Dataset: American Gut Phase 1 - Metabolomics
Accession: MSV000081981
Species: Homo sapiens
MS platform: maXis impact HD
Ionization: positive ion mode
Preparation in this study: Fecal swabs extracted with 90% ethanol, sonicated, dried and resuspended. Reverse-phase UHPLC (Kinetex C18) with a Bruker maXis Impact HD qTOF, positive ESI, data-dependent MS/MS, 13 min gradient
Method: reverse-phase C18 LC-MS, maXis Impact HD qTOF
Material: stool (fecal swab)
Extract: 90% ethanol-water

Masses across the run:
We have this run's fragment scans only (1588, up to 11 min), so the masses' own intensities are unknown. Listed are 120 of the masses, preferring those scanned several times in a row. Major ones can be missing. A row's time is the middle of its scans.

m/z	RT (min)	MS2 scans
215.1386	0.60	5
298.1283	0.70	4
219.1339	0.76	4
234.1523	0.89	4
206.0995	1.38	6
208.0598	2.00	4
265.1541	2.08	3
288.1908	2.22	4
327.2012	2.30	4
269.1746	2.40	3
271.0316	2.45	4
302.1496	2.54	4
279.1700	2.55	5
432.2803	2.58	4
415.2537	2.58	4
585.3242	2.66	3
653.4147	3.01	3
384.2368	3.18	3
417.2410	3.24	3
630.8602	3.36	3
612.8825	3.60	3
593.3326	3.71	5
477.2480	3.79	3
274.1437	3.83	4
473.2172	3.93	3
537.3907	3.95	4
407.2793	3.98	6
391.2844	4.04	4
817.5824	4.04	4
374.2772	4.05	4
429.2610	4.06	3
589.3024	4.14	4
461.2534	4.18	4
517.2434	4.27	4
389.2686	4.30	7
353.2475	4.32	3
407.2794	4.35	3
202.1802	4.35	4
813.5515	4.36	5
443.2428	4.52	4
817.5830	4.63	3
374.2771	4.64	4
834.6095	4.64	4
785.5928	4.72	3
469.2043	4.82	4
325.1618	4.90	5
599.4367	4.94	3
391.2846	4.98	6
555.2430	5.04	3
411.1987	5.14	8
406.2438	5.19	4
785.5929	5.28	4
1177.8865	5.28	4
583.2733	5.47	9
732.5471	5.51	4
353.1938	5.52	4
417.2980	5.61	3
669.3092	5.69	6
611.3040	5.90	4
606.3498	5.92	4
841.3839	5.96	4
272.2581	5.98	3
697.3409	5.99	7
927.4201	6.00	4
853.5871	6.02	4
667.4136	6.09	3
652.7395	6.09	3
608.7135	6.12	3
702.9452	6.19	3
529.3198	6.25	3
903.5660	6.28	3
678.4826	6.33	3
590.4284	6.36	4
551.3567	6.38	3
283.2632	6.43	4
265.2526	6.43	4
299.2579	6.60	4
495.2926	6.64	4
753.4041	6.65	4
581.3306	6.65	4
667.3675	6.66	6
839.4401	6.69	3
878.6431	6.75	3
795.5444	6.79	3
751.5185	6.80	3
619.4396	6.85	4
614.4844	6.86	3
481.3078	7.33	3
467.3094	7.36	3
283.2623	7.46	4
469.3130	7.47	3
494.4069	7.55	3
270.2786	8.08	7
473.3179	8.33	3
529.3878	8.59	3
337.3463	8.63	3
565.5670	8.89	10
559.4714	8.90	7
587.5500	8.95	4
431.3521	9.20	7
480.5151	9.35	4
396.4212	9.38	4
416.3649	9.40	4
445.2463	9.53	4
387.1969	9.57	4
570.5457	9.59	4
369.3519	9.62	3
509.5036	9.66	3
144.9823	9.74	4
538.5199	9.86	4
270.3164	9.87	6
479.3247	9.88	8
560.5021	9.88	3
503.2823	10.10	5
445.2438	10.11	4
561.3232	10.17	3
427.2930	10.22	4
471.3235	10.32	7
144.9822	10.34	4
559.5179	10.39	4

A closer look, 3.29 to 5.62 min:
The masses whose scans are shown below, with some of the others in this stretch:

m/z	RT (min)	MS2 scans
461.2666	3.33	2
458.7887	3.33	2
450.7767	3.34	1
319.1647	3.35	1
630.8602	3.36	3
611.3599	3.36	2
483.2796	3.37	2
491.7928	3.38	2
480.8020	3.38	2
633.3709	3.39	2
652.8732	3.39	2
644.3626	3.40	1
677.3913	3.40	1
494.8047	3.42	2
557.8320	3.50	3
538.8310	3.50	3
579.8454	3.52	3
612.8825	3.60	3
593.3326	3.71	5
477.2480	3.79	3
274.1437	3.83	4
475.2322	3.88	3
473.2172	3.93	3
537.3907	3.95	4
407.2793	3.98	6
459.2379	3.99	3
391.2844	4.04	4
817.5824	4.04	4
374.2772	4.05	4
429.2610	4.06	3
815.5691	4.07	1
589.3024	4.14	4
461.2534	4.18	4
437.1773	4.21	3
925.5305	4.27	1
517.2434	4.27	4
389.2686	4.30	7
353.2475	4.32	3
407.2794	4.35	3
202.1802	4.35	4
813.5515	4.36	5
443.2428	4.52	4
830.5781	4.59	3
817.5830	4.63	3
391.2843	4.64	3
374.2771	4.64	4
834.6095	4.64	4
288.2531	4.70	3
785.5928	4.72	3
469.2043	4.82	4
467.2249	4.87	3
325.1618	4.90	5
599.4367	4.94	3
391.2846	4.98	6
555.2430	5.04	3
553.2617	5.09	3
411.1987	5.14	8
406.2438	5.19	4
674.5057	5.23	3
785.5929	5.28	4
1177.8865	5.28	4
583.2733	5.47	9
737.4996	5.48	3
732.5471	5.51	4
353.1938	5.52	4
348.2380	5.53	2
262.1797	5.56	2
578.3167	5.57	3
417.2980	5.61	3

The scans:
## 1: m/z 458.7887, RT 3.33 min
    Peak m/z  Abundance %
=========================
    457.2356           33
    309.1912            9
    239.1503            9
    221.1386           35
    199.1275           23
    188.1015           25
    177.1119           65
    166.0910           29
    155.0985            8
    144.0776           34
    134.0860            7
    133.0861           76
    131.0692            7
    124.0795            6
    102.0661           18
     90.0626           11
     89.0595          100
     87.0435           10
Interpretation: By mass alone: 133.0861 C6H13O3+, 102.0661 C3H8N3O+, 89.0595 C4H9O2+, 87.0435 C4H7O2+. No formula scored well. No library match.

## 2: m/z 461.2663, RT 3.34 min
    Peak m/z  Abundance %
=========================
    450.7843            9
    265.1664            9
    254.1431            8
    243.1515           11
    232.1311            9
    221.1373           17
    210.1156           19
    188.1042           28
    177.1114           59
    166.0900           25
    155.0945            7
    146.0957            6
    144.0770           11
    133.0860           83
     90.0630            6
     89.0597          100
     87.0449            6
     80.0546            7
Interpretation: By mass alone: 144.0770 C5H10N3O2+, 133.0860 C6H13O3+, 89.0597 C4H9O2+. No formula scored well. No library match.

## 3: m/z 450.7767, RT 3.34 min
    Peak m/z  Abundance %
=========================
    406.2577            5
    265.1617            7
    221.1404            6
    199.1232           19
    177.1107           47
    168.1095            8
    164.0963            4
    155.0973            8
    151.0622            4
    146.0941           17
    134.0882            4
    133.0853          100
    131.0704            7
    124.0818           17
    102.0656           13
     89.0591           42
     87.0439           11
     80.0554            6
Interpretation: By mass alone: 131.0704 C6H11O3+, 102.0656 C3H8N3O+, 87.0439 C4H7O2+. No formula scored well. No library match.

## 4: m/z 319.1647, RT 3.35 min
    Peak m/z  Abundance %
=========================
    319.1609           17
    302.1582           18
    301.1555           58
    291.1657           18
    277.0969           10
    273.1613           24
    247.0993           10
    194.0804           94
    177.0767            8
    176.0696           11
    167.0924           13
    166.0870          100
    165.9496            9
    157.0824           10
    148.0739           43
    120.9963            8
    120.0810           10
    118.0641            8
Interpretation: Likely formula C17H22N2O4 ([M+H]+, ion C17H23N2O4+). A better scan would help confirm this. (p = 0.84).
Possible structures for C17H22N2O4 [M+H]+ (probability): 11% CCc1c(Cc2[nH]c(C(=O)O)c(C)c2CC)[nH]c(C(=O)O)c1C; 89% something else
Peak assignments: 301.1555 C17H21N2O3+; 247.0993 C17H13NO+•; 194.0804 C10H12NO3+; 176.0696 C10H10NO2+; 166.0870 C9H12NO2+; 120.0810 C8H10N+; 118.0641 C8H8N+

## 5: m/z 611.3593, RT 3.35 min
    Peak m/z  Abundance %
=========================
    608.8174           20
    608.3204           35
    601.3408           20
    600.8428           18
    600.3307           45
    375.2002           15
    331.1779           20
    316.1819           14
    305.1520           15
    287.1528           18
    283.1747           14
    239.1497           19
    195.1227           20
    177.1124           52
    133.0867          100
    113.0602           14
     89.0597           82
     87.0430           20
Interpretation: By mass alone: 113.0602 C6H9O2+, 89.0597 C4H9O2+. No formula scored well. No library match.

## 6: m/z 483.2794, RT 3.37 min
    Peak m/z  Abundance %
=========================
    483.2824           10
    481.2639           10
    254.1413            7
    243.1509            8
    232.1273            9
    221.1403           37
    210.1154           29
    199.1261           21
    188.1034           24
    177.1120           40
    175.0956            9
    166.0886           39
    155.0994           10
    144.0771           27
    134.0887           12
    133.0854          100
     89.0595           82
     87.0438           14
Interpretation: Tentative composition C22H43O11+. This ion alone may not settle the call. (p = 0.69).
Peak assignments: 483.2824 precursor; 177.1120 C8H17O4+; 175.0956 C8H15O4+; 133.0854 C6H13O3+; 89.0595 C4H9O2+; 87.0438 C4H7O2+

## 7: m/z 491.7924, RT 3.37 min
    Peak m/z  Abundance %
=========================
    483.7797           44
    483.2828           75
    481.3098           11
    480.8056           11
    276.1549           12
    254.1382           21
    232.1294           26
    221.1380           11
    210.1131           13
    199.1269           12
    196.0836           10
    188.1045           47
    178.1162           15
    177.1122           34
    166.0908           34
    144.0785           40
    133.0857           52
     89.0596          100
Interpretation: By mass alone: 133.0857 C6H13O3+, 89.0596 C4H9O2+. No formula scored well. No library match.

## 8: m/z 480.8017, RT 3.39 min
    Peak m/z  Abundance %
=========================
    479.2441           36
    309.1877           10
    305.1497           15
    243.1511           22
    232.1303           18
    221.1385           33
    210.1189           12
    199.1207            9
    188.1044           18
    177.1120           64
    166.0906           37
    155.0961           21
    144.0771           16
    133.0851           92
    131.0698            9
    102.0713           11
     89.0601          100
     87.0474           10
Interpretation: By mass alone: 89.0601 C4H9O2+. No formula scored well. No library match.

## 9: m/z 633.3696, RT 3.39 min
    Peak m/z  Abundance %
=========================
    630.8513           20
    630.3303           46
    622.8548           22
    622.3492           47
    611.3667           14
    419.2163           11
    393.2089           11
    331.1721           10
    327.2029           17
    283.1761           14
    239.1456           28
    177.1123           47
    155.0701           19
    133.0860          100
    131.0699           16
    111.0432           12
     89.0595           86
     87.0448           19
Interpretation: [M+H]+ of C28H56O15; best candidate, uncertain: COC(=O)CCOCCOCCOCCOCCOCCOCCOCCOCCOCCOCCOCCOCCO. A better scan would help confirm this. (p = 0.62).
Possible structures for C28H56O15 [M+H]+ (probability): 62% COC(=O)CCOCCOCCOCCOCCOCCOCCOCCOCCOCCOCCOCCOCCO; 38% something else
Peak assignments: 283.1761 C12H27O7+; 177.1123 C8H17O4+; 155.0701 C8H11O3+; 133.0860 C6H13O3+; 131.0699 C6H11O3+; 111.0432 C6H7O2+; 89.0595 C4H9O2+; 87.0448 C4H7O2+

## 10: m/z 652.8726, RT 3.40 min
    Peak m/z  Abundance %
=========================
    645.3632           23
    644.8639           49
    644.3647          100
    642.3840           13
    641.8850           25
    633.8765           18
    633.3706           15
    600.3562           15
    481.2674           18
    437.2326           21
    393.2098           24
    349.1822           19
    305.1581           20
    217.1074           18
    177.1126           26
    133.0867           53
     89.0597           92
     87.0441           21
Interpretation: By mass alone: 89.0597 C4H9O2+, 87.0441 C4H7O2+. No formula scored well. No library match.

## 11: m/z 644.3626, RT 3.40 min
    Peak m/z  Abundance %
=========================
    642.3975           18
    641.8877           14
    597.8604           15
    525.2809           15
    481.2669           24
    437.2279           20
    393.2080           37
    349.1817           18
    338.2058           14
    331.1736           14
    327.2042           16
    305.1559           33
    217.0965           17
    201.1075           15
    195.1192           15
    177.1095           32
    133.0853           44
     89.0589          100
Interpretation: Tentative composition C28H50N7O10+. This spectrum alone may not be enough to confirm it. (p = 0.65).
Peak assignments: 437.2279 C22H33N2O7+; 393.2080 C14H29N6O7+; 349.1817 C12H25N6O6+; 305.1559 C10H21N6O5+; 217.0965 C12H13N2O2+; 133.0853 C6H13O3+; 89.0589 C4H9O2+

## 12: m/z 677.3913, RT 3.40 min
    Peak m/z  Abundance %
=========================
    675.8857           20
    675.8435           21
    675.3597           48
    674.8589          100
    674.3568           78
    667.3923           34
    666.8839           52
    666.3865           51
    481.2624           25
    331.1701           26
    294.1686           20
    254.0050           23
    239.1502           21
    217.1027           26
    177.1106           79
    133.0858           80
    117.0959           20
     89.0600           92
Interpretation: By mass alone: 133.0858 C6H13O3+, 89.0600 C4H9O2+. No formula scored well. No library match.

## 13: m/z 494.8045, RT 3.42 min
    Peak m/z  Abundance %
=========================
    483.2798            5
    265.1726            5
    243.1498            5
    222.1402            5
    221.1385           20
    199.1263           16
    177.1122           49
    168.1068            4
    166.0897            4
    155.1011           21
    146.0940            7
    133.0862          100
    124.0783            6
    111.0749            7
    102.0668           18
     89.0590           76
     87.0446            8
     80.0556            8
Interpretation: By mass alone: 133.0862 C6H13O3+, 87.0446 C4H7O2+. No formula scored well. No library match.

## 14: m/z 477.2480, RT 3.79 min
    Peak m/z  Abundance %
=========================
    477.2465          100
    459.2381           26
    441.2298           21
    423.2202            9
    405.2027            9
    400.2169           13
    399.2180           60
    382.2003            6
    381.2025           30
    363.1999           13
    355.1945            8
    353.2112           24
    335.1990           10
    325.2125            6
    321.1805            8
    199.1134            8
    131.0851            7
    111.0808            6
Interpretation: The ion is C26H37O8+. (p = 0.95).
Peak assignments: 477.2465 precursor; 459.2381 C26H35O7+; 399.2180 C24H31O5+; 363.1999 C17H31O8+; 353.2112 C23H29O3+; 131.0851 C10H11+; 111.0808 C7H11O+

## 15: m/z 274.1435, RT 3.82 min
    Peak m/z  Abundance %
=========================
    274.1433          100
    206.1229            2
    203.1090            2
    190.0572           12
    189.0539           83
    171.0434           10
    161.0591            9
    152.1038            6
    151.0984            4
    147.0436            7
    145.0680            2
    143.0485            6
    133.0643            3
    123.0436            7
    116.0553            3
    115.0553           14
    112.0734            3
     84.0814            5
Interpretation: The ion is C16H20NO3+. (p = 1.00).
Peak assignments: 274.1433 precursor; 189.0539 C11H9O3+; 171.0434 C11H7O2+; 161.0591 C10H9O2+; 147.0436 C9H7O2+; 143.0485 C10H7O+; 133.0643 C9H9O+; 123.0436 C7H7O2+; 84.0814 C5H10N+

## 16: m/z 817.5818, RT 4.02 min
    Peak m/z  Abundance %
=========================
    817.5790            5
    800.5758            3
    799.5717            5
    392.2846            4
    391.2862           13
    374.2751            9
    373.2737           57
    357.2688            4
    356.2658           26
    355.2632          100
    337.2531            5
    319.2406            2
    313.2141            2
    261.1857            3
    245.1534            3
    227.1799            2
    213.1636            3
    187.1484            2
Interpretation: The ion is C48H81O10+. (p = 1.00). Likely class: Steroids and steroid derivatives.
Peak assignments: 817.5790 precursor; 799.5717 C48H79O9+; 373.2737 C24H37O3+; 355.2632 C24H35O2+; 337.2531 C24H33O+

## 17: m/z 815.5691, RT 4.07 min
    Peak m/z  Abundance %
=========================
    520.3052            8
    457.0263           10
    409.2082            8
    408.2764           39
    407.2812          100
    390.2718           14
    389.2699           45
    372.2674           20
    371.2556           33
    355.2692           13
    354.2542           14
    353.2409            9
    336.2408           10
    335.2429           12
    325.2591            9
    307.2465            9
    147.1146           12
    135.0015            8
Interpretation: No formula scored well. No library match.

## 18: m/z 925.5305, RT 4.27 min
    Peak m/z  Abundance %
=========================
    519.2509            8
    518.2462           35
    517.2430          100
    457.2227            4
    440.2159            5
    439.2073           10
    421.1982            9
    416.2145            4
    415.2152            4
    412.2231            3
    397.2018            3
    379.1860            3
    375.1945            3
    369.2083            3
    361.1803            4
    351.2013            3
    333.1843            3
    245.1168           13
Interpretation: Tentative composition C47H77N2O16+. This ion alone may not settle the call. (p = 0.60).
Peak assignments: 517.2430 C28H37O9+; 457.2227 C26H33O7+; 439.2073 C21H31N2O8+; 421.1982 C21H29N2O7+; 245.1168 C15H17O3+

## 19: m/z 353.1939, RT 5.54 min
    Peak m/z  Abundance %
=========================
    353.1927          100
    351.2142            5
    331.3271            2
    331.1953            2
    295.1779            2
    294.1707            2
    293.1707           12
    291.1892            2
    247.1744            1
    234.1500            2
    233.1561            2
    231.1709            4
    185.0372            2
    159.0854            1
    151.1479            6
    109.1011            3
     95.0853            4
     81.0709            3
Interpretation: Tentative composition C17H30NaO6+. A better scan would help confirm this.

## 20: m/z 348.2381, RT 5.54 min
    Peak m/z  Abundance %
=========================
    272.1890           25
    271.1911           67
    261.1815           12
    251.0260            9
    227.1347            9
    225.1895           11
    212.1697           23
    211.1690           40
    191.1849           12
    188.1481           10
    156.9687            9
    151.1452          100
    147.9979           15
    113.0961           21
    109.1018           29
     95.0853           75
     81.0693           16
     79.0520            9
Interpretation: Likely formula C17H30O6 ([M+NH4]+, ion C17H34NO6+). A better scan would help confirm this. (p = 0.93).
Possible structures for C17H30O6 [M+NH4]+ (probability): 10% (3,7-diacetyloxy-2,8-dimethylnonan-5-yl) acetate, CC(=O)OC(CC(OC(C)=O)C(C)C)CC(OC(C)=O)C(C)C; 4% 2,2-bis(acetyloxymethyl)nonyl acetate, CCCCCCCC(COC(C)=O)(COC(C)=O)COC(C)=O; 86% something else
Peak assignments: 271.1911 C15H27O4+; 211.1690 C13H23O2+; 113.0961 C7H13O+; 109.1018 C8H13+; 95.0853 C7H11+; 81.0693 C6H9+

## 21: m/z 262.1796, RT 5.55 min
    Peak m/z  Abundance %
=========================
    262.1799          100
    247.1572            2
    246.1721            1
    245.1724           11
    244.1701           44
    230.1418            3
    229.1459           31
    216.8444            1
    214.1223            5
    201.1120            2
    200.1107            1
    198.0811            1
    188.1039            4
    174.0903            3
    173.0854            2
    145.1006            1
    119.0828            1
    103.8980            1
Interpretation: The ion is C16H24NO2+. A better scan would help confirm this. (p = 0.91).
Peak assignments: 262.1799 precursor; 244.1701 C16H22NO+; 229.1459 C15H19NO+•; 214.1223 C14H16NO+; 174.0903 C11H12NO+

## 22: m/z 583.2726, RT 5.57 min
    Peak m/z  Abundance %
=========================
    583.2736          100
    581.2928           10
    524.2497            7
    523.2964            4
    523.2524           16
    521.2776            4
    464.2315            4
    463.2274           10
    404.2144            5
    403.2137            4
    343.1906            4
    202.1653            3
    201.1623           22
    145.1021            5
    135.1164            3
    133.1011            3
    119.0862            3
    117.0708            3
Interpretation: Tentative composition C27H44NaO12+. A better scan would help confirm this.

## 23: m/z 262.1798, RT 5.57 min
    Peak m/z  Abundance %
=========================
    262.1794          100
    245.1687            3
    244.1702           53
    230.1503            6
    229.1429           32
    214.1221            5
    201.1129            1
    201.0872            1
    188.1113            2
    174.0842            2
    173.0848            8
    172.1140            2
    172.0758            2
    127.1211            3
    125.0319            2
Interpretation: The ion is C16H24NO2+. A better scan would help confirm this. (p = 0.94).
Peak assignments: 262.1794 precursor; 244.1702 C16H22NO+; 214.1221 C14H16NO+

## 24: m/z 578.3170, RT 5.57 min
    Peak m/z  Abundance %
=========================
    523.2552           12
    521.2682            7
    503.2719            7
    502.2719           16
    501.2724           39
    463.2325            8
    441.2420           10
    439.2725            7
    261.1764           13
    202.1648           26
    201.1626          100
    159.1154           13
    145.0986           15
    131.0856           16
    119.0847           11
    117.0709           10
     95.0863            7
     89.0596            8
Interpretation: Tentative composition C27H48NO12+. A better scan would help confirm this.

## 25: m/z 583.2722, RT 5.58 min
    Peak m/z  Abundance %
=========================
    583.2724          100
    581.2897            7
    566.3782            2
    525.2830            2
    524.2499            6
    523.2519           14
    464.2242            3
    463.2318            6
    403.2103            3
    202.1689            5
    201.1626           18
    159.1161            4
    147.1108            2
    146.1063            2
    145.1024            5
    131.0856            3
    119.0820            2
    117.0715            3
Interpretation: Likely formula C27H44O12 ([M+Na]+, ion C27H44NaO12+).

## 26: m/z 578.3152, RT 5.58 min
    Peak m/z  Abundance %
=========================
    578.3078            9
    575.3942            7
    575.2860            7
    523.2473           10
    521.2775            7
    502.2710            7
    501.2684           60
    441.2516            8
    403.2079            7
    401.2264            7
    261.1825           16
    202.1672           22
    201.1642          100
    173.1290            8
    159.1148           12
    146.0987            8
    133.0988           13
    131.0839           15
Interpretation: Tentative composition C27H48NO12+. A better scan would help confirm this. (p = 0.85).
Peak assignments: 501.2684 C25H41O10+; 201.1642 C15H21+

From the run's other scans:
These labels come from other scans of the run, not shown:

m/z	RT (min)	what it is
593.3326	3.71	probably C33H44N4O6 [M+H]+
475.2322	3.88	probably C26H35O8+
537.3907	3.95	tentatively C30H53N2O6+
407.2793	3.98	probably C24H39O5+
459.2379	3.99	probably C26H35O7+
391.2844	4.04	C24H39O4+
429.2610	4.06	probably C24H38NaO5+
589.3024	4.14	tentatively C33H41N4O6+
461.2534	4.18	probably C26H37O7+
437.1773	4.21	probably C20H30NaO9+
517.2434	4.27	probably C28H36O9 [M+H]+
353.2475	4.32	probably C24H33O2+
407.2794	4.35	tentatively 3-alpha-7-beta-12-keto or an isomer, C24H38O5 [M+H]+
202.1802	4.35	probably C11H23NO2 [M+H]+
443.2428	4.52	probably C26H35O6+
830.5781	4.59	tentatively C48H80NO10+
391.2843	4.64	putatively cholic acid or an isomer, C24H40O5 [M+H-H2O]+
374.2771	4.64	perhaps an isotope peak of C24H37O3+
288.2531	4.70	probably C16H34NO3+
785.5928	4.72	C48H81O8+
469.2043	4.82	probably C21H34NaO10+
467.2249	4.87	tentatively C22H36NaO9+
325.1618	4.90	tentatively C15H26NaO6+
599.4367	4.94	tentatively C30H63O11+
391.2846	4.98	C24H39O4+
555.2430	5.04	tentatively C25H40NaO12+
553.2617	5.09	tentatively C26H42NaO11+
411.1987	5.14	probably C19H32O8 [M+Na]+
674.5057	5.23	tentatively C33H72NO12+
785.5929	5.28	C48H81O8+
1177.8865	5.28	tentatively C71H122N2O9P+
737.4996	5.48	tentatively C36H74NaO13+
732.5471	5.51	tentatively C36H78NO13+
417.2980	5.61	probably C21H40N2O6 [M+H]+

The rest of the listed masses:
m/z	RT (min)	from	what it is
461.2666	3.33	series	probably an ethoxylated polymer, one of a series with steps of C2H4O
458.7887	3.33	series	probably an ethoxylated polymer, one of a series with steps of C2H4O
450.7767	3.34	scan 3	no label
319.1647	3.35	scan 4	probably C17H22N2O4 [M+H]+
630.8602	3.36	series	probably an ethoxylated polymer, one of a series with steps of C2H4O
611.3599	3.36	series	probably an ethoxylated polymer, one of a series with steps of C2H4O
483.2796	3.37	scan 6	tentatively C22H43O11+, in a PEG-type series, so probably a contaminant
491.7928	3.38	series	probably an ethoxylated polymer, one of a series with steps of C2H4O
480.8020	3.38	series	probably an ethoxylated polymer, one of a series with steps of C2H4O
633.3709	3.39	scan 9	tentatively COC(=O)CCOCCOCCOCCOCCOCCOCCOCCOCCOCCOCCOCCOCCO, C28H56O15 [M+H]+, usually a lab contaminant
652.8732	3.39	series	probably an ethoxylated polymer, one of a series with steps of C2H4O
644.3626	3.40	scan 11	tentatively C28H50N7O10+
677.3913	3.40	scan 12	no label
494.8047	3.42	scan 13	no label
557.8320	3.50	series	probably an ethoxylated polymer, one of a series with steps of C2H4O
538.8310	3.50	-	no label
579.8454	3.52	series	probably an ethoxylated polymer, one of a series with steps of C2H4O
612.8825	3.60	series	probably an ethoxylated polymer, one of a series with steps of C2H4O
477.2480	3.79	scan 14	C26H37O8+
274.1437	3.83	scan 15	C16H20NO3+
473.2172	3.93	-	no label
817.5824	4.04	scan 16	C48H81O10+
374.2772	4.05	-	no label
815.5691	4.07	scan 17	no label
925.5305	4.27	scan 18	tentatively C47H77N2O16+
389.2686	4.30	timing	probably [M+H-H2O]+ of the molecule that gives 407.2794 (tentatively 3-alpha-7-beta-12-keto or an isomer)
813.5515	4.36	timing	probably [2M+H]+ of the molecule that gives 407.2794 (tentatively 3-alpha-7-beta-12-keto or an isomer)
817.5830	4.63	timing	probably [2M+H]+ of the molecule that gives 391.2843 (putatively cholic acid or an isomer)
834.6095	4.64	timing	probably [2M+NH4]+ of the molecule that gives 391.2843 (putatively cholic acid or an isomer)
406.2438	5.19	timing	probably [M+NH4]+ of the molecule that gives 411.1987 (C19H32O8)
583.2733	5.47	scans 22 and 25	probably C27H44O12 [M+Na]+
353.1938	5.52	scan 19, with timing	probably [M+Na]+ of the molecule that gives 348.2380 (C17H30O6)
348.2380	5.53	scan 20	probably C17H30O6 [M+NH4]+
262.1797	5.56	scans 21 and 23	probably C16H24NO2+
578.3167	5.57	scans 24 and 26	tentatively C27H48NO12+

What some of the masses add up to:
- At 4.35 min, 3 masses probably come from one molecule, tentatively 3-alpha-7-beta-12-keto or an isomer (C24H38O5): 407.2794 [M+H]+, 389.2686 [M+H-H2O]+ and 813.5515 [2M+H]+.
- At 4.64 min, 3 masses probably come from one molecule, putatively cholic acid or an isomer (C24H40O5): 391.2843 [M+H-H2O]+, 817.5830 [2M+H]+ and 834.6095 [2M+NH4]+.
- At 5.14 min, 2 masses probably come from one molecule, C19H32O8: 411.1987 [M+Na]+ and 406.2438 [M+NH4]+.
- At 5.53 min, 2 masses probably come from one molecule, C17H30O6: 348.2380 [M+NH4]+ and 353.1938 [M+Na]+.